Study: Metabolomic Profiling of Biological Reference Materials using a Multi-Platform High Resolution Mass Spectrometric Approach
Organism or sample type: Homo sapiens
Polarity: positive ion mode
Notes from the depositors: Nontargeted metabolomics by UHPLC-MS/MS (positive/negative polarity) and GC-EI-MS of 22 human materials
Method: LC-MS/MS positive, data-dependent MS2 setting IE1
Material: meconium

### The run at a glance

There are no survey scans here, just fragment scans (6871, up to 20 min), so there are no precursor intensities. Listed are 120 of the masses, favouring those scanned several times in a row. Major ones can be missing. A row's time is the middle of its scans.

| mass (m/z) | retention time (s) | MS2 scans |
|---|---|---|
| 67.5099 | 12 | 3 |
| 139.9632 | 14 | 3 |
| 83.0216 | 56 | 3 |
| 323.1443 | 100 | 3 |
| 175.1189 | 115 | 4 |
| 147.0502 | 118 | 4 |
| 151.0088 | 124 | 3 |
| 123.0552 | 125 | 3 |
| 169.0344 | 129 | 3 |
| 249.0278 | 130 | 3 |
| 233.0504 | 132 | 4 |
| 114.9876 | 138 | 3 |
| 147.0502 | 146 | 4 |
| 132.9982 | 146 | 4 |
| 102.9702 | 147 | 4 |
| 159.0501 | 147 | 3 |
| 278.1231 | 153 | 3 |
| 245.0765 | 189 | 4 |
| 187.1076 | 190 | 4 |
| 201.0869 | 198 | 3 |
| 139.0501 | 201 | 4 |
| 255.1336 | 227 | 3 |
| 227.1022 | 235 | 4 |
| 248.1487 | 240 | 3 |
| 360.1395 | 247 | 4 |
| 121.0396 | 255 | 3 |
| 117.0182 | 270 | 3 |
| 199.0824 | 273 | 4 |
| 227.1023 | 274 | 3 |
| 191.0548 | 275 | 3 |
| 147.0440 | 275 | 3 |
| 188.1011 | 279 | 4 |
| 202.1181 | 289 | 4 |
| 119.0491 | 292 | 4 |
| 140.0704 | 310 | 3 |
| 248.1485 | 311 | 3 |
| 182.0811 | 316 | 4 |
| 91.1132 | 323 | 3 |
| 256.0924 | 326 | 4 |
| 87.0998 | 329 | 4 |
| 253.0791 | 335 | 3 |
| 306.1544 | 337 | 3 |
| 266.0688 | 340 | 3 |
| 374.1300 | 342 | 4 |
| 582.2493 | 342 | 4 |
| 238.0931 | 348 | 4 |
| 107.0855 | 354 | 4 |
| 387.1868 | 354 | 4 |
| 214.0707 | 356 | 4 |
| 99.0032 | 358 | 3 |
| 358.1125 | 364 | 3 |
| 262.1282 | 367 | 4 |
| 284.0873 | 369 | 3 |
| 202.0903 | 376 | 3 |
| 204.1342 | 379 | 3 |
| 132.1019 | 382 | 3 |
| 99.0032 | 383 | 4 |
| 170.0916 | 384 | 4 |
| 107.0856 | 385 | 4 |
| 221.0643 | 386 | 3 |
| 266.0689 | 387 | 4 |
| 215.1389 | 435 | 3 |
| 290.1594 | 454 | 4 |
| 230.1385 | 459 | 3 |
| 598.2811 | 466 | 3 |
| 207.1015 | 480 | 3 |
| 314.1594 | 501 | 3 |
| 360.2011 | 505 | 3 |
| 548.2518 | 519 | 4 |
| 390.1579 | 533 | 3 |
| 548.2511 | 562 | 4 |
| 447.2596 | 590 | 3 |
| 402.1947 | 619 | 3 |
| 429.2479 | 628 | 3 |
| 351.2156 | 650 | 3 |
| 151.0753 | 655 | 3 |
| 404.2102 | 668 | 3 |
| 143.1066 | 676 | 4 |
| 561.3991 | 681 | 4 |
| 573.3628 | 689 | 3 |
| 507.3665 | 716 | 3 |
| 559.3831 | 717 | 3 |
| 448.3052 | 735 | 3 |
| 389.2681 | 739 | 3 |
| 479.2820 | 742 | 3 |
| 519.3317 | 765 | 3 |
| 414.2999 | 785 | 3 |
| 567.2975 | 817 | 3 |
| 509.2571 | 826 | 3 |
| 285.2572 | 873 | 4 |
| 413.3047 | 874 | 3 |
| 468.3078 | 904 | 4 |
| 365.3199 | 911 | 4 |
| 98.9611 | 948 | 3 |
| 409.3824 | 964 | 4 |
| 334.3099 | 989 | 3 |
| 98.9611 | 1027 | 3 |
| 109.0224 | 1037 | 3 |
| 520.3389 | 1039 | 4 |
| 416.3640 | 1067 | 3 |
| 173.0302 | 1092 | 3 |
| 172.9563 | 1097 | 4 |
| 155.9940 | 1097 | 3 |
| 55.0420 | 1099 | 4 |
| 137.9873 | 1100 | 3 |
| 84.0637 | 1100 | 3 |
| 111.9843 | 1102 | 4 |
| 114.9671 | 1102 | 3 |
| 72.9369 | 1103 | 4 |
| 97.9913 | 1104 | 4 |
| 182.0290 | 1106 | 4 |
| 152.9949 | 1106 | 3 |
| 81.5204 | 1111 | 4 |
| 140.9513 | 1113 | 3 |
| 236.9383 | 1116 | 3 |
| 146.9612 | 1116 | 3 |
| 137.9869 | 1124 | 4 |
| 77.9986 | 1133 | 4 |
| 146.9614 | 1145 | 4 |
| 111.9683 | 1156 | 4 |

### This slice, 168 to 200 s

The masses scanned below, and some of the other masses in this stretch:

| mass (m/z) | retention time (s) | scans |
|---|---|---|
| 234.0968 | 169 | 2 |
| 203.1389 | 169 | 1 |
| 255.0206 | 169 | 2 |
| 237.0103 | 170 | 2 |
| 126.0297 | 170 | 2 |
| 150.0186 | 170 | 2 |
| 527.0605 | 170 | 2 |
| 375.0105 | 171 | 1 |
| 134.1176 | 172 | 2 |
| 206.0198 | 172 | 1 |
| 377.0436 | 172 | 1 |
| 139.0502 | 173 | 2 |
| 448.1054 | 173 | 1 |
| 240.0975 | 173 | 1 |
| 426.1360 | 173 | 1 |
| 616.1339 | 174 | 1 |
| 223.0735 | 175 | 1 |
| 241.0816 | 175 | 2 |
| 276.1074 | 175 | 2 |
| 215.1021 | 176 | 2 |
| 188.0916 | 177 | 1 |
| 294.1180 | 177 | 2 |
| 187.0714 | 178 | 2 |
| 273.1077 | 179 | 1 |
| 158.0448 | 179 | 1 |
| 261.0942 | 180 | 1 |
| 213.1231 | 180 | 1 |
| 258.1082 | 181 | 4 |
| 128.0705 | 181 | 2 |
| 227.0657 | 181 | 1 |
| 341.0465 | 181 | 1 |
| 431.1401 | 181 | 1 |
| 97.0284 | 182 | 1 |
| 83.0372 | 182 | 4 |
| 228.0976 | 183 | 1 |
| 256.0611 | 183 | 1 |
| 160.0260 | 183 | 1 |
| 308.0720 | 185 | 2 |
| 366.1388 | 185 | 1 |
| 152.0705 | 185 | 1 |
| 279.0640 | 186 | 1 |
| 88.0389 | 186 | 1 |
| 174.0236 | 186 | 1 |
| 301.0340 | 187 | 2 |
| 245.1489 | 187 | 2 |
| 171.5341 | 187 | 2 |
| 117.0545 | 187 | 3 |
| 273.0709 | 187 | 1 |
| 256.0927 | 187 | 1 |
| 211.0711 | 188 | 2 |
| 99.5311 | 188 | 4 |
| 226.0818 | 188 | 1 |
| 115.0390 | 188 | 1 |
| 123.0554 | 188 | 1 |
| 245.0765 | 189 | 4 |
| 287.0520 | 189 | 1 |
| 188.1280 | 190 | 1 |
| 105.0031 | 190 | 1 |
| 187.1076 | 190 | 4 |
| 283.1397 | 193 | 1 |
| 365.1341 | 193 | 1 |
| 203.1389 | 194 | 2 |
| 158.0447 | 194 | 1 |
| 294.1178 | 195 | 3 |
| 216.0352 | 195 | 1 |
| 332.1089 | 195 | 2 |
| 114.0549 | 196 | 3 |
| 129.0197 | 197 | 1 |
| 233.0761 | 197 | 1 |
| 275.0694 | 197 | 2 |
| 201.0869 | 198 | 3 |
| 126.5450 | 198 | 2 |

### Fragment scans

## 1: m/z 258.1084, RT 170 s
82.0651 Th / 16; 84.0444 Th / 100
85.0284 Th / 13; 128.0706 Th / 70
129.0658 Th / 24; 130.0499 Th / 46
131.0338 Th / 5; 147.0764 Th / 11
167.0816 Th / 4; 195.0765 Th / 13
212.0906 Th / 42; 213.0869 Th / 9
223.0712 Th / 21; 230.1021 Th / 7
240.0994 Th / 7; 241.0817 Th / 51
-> The ion is C10H16N3O5+.
Assigned peaks: m/z 82.0651 C5H8N+; m/z 84.0444 C4H6NO+; m/z 85.0284 C4H5O2+; m/z 128.0706 C6H10NO2+; m/z 129.0658 C5H9N2O2+; m/z 130.0499 C5H8NO3+; m/z 131.0338 C5H7O4+; m/z 147.0764 C5H11N2O3+; m/z 195.0765 C9H11N2O3+ (loss of CH5NO2); m/z 213.0869 C9H13N2O4+ (loss of CH3NO); m/z 223.0712 C10H11N2O4+ (loss of H2O + NH3); m/z 241.0817 C10H13N2O5+ (loss of NH3)

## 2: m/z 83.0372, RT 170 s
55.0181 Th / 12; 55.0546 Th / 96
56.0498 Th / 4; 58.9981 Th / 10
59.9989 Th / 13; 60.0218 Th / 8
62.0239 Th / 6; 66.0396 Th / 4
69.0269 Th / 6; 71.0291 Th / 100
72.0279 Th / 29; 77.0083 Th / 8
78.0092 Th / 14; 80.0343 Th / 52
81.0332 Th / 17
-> Low-mass fragments fit 55.0181 C3H3O+. No confident formula. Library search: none.

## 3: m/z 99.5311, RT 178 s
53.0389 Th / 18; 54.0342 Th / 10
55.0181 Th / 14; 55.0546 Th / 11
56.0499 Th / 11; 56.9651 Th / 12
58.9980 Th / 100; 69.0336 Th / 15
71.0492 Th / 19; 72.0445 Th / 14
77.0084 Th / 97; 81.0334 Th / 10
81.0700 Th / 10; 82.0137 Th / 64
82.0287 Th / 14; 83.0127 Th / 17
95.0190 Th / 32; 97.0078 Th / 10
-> No confident formula. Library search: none.

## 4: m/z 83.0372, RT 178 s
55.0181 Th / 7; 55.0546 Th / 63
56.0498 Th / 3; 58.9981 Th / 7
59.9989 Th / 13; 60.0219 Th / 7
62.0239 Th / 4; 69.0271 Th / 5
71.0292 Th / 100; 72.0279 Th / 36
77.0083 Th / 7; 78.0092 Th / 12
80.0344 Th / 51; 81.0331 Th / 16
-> Low-mass fragments fit 55.0181 C3H3O+. No confident formula. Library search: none.

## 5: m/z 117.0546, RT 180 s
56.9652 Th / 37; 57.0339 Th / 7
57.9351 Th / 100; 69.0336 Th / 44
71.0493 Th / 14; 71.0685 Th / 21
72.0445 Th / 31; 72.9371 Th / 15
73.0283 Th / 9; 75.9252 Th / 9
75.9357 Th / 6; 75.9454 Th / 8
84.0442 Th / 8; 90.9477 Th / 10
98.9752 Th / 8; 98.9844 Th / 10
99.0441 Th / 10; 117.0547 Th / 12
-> C5H9O3+; most likely C5H8O3 as [M+H]+. No structure assigned.

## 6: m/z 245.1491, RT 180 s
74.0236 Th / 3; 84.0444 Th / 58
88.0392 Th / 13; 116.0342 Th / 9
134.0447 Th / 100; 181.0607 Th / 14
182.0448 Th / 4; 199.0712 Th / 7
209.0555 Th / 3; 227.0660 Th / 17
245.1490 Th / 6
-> Best ion formula, uncertain: C11H21N2O4+.
Assigned peaks: m/z 84.0444 C4H6NO+; m/z 88.0392 C3H6NO2+; m/z 116.0342 C4H6NO3+; m/z 134.0447 C4H8NO4+; m/z 245.1490 C11H21N2O4+ precursor

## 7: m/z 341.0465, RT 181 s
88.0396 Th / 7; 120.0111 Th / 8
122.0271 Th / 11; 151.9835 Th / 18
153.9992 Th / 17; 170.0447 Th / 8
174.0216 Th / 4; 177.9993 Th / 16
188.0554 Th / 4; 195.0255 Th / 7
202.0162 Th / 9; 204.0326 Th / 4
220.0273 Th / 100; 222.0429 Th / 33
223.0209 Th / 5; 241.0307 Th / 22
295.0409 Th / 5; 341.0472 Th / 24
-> C10H17N2O7S2+; most likely C10H16N2O7S2 as [M+H]+. No structure assigned. Class: Carboxylic acids and derivatives.
Structure candidates for C10H16N2O7S2 [M+H]+, most likely first: NC(CSSCC(NC(=O)CCC(=O)O)C(=O)O)C(=O)O (in silico): 20%; none of these: 80%
Assigned peaks: m/z 88.0396 C3H6NO2+; m/z 120.0111 C3H6NO2S+; m/z 122.0271 C3H8NO2S+; m/z 153.9992 C3H8NO2S2+; m/z 170.0447 C7H8NO4+; m/z 174.0216 C6H8NO3S+; m/z 177.9993 C5H8NO2S2+; m/z 202.0162 C7H8NO4S+; m/z 204.0326 C7H10NO4S+; m/z 220.0273 C7H10NO5S+; m/z 222.0429 C7H12NO5S+; m/z 223.0209 C6H11N2O3S2+; m/z 241.0307 C6H13N2O4S2+; m/z 295.0409 C9H15N2O5S2+ (loss of CH2O2); m/z 341.0472 C10H17N2O7S2+ precursor

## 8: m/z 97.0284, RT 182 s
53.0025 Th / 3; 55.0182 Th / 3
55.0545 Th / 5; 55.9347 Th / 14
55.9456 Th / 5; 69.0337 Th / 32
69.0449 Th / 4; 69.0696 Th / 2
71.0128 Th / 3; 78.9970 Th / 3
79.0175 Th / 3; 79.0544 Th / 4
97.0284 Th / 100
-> Best ion formula, uncertain: C5H5O2+.

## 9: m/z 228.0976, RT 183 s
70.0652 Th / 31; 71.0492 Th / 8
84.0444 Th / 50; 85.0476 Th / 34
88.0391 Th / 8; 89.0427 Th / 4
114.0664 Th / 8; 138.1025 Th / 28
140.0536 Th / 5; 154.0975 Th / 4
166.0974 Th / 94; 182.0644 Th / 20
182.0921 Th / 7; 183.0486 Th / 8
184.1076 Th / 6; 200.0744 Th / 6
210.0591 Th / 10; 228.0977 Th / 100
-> C9H14N3O4+; most likely C9H13N3O4 as [M+H]+. No structure assigned.
Assigned peaks: m/z 70.0652 C4H8N+; m/z 71.0492 C4H7O+; m/z 84.0444 C4H6NO+; m/z 88.0391 C3H6NO2+; m/z 114.0664 C4H8N3O+; m/z 138.1025 C7H12N3+ (loss of C2H2O4); m/z 154.0975 C7H12N3O+ (loss of C2H2O3); m/z 166.0974 C8H12N3O+ (loss of CH2O3); m/z 182.0921 C8H12N3O2+ (loss of CH2O2); m/z 184.1076 C8H14N3O2+ (loss of CO2); m/z 228.0977 C9H14N3O4+ precursor

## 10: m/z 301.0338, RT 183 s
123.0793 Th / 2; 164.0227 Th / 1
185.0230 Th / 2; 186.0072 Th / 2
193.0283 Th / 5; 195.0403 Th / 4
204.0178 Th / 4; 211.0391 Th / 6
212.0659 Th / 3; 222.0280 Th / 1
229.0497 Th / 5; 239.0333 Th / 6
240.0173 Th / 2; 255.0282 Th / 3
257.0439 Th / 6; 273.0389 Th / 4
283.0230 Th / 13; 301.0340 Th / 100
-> Best ion formula, uncertain: C15H9O7+.
Assigned peaks: m/z 211.0391 C13H7O3+ (loss of C2H2O4); m/z 229.0497 C13H9O4+ (loss of C2O3); m/z 257.0439 C14H9O5+ (loss of CO2); m/z 273.0389 C14H9O6+ (loss of CO); m/z 301.0340 C15H9O7+ precursor

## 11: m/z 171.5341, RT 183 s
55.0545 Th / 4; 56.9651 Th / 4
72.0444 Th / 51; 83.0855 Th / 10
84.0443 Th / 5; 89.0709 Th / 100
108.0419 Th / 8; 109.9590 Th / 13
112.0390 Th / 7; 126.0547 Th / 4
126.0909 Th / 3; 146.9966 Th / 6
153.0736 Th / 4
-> No confident formula. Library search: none.

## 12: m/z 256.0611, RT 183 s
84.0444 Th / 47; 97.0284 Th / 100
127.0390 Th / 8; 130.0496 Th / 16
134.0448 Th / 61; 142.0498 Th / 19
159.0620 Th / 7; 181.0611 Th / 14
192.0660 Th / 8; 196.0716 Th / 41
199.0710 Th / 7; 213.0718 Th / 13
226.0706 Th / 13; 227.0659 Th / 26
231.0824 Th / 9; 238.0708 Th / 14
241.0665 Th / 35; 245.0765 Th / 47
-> Low-mass fragments fit 130.0496 C5H8NO3+, 97.0284 C5H5O2+, 84.0444 C4H6NO+. Often a marker: 84.0444 (glutamate or glutamine fragment); isomers are possible. Tentative formulas, best first: C14H10NO4+ 0.21. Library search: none.

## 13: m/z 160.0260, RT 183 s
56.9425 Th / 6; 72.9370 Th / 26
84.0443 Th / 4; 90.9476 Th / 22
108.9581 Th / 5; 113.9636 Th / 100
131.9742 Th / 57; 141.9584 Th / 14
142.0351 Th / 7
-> Reads as inorganic or metal-containing ion.

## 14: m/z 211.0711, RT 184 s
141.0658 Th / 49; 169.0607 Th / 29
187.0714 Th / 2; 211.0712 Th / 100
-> The ion is C9H11N2O4+.
Assigned peaks: m/z 141.0658 C6H9N2O2+ (loss of C3H2O2); m/z 169.0607 C7H9N2O3+ (loss of C2H2O); m/z 211.0712 C9H11N2O4+ precursor

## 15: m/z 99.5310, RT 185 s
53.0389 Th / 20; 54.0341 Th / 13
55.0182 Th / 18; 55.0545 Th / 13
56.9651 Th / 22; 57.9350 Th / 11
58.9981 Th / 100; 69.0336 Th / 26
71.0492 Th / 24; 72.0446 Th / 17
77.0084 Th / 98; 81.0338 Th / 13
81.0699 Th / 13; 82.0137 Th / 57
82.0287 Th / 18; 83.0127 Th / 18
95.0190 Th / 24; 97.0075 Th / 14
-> No confident formula. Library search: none.

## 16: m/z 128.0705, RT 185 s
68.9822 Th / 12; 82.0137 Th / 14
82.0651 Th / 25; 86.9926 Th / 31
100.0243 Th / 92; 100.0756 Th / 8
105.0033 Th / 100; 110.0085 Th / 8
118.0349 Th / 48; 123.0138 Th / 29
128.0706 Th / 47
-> Best ion formula, uncertain: C6H10NO2+. Much of the strong signal is not assigned to this ion.

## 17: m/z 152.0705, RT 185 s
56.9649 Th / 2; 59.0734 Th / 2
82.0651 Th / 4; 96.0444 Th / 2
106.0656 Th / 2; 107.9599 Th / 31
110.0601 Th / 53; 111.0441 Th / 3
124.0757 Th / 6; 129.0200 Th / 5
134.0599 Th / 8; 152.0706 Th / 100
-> Likely Acetaminophen, CC(=O)Nc1ccc(O)cc1 (C8H9NO2, [M+H]+).
Structure candidates for C8H9NO2 [M+H]+, most likely first: Acetaminophen, CC(=O)Nc1ccc(O)cc1: 70%; none of these: 30%
Assigned peaks: m/z 82.0651 C5H8N+ (loss of C3H2O2); m/z 106.0656 C7H8N+ (loss of CH2O2); m/z 110.0601 C6H8NO+ (loss of C2H2O); m/z 111.0441 C6H7O2+ (loss of C2H3N); m/z 124.0757 C7H10NO+ (loss of CO); m/z 134.0599 C8H8NO+ (loss of H2O); m/z 152.0706 C8H10NO2+ precursor

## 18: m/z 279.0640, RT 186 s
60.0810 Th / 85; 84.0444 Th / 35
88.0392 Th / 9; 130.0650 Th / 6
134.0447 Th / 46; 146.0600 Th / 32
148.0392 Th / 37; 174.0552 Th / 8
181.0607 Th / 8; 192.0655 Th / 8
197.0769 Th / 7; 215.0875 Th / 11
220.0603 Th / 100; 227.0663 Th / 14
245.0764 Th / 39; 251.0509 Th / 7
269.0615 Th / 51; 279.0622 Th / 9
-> Neutral losses: H2S to 245.0764. Low-mass fragments fit 130.0650 C9H8N+, 88.0392 C3H6NO2+, 84.0444 C4H6NO+, 60.0810 C3H10N+. Often a marker: 84.0444 (glutamate or glutamine fragment); isomers are possible. No confident formula. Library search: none.

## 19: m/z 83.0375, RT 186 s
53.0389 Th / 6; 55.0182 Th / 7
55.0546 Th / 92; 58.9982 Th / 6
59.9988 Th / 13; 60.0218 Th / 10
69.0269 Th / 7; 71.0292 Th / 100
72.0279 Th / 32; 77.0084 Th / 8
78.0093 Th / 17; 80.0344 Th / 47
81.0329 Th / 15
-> Low-mass fragments fit 55.0182 C3H3O+, 53.0389 C4H5+. No confident formula. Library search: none.

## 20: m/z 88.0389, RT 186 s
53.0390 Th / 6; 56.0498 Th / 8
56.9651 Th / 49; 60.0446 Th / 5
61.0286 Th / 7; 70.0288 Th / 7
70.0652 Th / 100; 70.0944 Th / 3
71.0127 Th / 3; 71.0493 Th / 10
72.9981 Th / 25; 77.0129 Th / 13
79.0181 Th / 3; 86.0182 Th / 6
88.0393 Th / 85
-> Best ion formula, uncertain: C3H6NO2+.

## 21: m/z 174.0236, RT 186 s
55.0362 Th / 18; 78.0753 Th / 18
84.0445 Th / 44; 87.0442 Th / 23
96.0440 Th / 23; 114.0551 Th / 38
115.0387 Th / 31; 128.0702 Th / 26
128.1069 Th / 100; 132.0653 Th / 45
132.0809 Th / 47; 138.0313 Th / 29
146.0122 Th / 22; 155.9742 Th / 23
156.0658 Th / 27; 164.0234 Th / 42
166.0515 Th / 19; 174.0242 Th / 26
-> Low-mass fragments fit 115.0387 C5H7O3+, 114.0551 C5H8NO2+, 87.0442 C4H7O2+, 84.0445 C4H6NO+. Often a marker: 84.0445 (glutamate or glutamine fragment); isomers are possible. No confident formula. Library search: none.

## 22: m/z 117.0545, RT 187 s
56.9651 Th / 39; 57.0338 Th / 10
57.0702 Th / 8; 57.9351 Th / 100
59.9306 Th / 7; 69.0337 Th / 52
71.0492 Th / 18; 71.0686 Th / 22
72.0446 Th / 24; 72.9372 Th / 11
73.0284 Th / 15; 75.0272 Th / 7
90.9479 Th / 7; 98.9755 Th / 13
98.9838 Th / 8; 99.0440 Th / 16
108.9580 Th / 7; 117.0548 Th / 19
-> C5H9O3+; most likely C5H8O3 as [M+H]+. No structure assigned.

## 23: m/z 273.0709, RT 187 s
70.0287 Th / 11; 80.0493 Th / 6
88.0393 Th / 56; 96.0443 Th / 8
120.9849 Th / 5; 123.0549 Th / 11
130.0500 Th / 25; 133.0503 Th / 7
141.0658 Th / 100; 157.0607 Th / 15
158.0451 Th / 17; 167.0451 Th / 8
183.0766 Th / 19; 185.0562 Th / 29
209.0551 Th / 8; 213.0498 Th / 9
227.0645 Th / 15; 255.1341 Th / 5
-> Neutral losses: CH2O2 to 227.0645. Tentative formulas, best first: C10H13N2O7+ 0.78. The first would be C10H12N2O7 as [M+H]+. Under C10H13N2O7+: fragments: 213.0498 C8H9N2O5+, 209.0551 C9H9N2O4+, 185.0562 C7H9N2O4+, 183.0766 C8H11N2O3+, 167.0451 C7H7N2O3+, 158.0451 C6H8NO4+, 157.0607 C6H9N2O3+, 141.0658 C6H9N2O2+, 133.0503 C5H9O4+, 130.0500 C5H8NO3+, 123.0549 C6H7N2O+, 96.0443 C5H6NO+, 88.0393 C3H6NO2+, 80.0493 C5H6N+, 70.0287 C3H4NO+. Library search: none.

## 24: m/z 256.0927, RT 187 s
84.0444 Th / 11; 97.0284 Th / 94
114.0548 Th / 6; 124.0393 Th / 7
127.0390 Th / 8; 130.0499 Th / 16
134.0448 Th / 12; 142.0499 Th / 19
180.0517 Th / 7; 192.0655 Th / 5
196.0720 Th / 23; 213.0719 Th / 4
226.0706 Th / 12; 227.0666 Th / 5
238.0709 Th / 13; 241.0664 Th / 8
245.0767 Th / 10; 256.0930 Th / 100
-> Best ion formula, uncertain: C10H14N3O5+. A better scan would help confirm this.
Assigned peaks: m/z 84.0444 C4H6NO+; m/z 97.0284 C5H5O2+; m/z 114.0548 C5H8NO2+; m/z 124.0393 C6H6NO2+; m/z 127.0390 C6H7O3+; m/z 130.0499 C5H8NO3+; m/z 134.0448 C4H8NO4+; m/z 142.0499 C6H8NO3+; m/z 196.0720 C8H10N3O3+ (loss of C2H4O2); m/z 227.0666 C9H11N2O5+ (loss of CH3N); m/z 256.0930 C10H14N3O5+ precursor

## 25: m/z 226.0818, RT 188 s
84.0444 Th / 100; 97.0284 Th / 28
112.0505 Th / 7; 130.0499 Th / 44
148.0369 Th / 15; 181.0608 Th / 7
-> Best ion formula, uncertain: C9H12N3O4+.
Structure candidates for C9H11N3O4 [M+H]+, most likely first: Ancitabine, N=c1ccn2c(n1)OC1C(O)C(CO)OC12: 22%; none of these: 78%
Assigned peaks: m/z 84.0444 C4H6NO+; m/z 97.0284 C5H5O2+; m/z 112.0505 C4H6N3O+; m/z 130.0499 C5H8NO3+ (loss of C4H4N2O); m/z 181.0608 C8H9N2O3+ (loss of CH3NO)

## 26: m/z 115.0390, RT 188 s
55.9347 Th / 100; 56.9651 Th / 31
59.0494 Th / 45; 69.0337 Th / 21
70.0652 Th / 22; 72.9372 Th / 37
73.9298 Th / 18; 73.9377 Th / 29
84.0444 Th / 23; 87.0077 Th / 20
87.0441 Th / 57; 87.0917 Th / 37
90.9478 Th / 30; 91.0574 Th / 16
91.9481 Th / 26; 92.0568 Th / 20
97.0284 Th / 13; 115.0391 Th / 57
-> Neutral losses: H2O to 97.0284, CO to 87.0441, C2H4 to 87.0077, CH2O2 to 69.0337. Low-mass fragments fit 97.0284 C5H5O2+, 87.0441 C4H7O2+, 87.0077 C3H3O3+, 69.0337 C4H5O+, 59.0494 C3H7O+. No confident formula. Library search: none.

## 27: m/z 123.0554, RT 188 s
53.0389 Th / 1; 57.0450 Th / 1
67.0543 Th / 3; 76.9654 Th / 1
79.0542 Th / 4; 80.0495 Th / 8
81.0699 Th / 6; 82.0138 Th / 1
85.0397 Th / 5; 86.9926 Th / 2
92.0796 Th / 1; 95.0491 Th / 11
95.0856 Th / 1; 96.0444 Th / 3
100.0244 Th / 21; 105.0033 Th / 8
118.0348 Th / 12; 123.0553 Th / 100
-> Best ion formula, uncertain: C6H7N2O+. May be an in-source fragment.

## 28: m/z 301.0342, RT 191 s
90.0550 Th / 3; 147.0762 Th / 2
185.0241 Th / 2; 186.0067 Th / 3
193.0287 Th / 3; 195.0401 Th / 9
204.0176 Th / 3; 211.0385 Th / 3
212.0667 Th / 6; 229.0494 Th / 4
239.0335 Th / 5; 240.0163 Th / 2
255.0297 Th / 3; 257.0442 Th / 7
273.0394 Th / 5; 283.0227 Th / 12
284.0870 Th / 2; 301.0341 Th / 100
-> Best ion formula, uncertain: C15H9O7+.
Assigned peaks: m/z 211.0385 C13H7O3+ (loss of C2H2O4); m/z 229.0494 C13H9O4+ (loss of C2O3); m/z 257.0442 C14H9O5+ (loss of CO2); m/z 273.0394 C14H9O6+ (loss of CO); m/z 301.0341 C15H9O7+ precursor

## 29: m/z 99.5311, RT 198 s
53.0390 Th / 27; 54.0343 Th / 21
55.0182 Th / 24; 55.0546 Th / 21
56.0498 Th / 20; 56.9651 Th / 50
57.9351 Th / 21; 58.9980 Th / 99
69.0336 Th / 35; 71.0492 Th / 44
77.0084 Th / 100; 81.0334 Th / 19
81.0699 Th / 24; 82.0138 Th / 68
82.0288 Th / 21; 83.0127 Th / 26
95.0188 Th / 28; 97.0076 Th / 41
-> No confident formula. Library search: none.

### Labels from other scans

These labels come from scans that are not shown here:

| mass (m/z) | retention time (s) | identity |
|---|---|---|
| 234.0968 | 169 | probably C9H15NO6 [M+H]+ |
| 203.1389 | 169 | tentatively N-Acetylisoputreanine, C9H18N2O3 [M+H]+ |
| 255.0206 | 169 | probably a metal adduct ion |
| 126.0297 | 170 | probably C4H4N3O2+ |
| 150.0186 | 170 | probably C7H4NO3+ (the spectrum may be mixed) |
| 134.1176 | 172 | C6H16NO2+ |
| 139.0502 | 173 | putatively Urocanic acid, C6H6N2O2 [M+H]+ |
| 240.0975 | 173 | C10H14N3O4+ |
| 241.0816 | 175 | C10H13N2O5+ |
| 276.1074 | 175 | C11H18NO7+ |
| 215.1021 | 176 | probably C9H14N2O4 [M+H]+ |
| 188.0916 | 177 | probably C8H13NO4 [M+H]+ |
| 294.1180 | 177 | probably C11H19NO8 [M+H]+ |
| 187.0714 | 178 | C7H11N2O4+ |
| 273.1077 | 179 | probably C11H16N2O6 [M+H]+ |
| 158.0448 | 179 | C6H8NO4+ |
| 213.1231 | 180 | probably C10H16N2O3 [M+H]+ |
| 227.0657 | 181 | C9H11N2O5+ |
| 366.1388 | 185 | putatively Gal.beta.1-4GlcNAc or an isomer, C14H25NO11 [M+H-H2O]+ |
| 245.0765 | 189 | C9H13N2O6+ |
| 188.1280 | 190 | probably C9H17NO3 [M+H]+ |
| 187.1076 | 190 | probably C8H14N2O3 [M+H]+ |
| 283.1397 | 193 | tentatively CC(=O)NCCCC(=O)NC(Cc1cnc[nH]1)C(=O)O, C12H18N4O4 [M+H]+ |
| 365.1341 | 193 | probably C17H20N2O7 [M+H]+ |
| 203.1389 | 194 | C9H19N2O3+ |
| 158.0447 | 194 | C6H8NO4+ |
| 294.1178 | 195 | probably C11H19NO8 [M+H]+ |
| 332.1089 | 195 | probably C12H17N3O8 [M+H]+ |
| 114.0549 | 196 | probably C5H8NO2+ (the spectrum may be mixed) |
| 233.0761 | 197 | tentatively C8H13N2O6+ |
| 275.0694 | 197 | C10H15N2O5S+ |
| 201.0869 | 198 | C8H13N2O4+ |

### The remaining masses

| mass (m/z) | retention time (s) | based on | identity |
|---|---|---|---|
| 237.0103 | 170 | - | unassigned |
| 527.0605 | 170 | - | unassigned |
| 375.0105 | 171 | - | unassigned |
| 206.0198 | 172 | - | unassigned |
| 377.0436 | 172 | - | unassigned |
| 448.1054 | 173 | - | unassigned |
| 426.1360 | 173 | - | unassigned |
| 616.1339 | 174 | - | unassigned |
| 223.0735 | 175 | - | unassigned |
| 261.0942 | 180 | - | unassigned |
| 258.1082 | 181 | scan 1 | C10H16N3O5+ |
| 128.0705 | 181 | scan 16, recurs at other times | tentatively C6H10NO2+ (the spectrum may be mixed) (perhaps background, or a peak's tail) |
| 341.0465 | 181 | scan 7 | probably C10H16N2O7S2 [M+H]+ |
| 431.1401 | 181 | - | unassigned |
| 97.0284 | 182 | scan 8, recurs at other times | tentatively C5H5O2+ (perhaps background, or a peak's tail) |
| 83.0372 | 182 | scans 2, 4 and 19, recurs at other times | unassigned (perhaps background, or a peak's tail) |
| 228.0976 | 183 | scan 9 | probably C9H13N3O4 [M+H]+ |
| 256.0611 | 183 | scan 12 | unassigned |
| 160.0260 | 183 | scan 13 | probably an inorganic or metal-containing ion |
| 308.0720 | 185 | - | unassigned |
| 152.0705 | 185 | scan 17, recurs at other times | likely Acetaminophen, C8H9NO2 [M+H]+ (perhaps background, or a peak's tail) |
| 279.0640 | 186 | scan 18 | unassigned |
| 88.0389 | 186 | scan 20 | tentatively C3H6NO2+ |
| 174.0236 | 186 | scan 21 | unassigned |
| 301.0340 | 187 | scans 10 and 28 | tentatively C15H9O7+ |
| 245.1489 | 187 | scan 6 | tentatively C11H21N2O4+ |
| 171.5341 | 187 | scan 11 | unassigned |
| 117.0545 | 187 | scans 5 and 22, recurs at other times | probably C5H8O3 [M+H]+ (perhaps background, or a peak's tail) |
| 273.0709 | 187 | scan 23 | unassigned |
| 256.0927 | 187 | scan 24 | tentatively C10H14N3O5+ |
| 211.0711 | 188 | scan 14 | C9H11N2O4+ |
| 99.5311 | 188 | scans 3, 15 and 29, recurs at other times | unassigned (perhaps background, or a peak's tail) |
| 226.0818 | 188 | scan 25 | tentatively C9H12N3O4+ |
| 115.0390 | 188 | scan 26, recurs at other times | unassigned (perhaps background, or a peak's tail) |
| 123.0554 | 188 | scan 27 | tentatively C6H7N2O+ |
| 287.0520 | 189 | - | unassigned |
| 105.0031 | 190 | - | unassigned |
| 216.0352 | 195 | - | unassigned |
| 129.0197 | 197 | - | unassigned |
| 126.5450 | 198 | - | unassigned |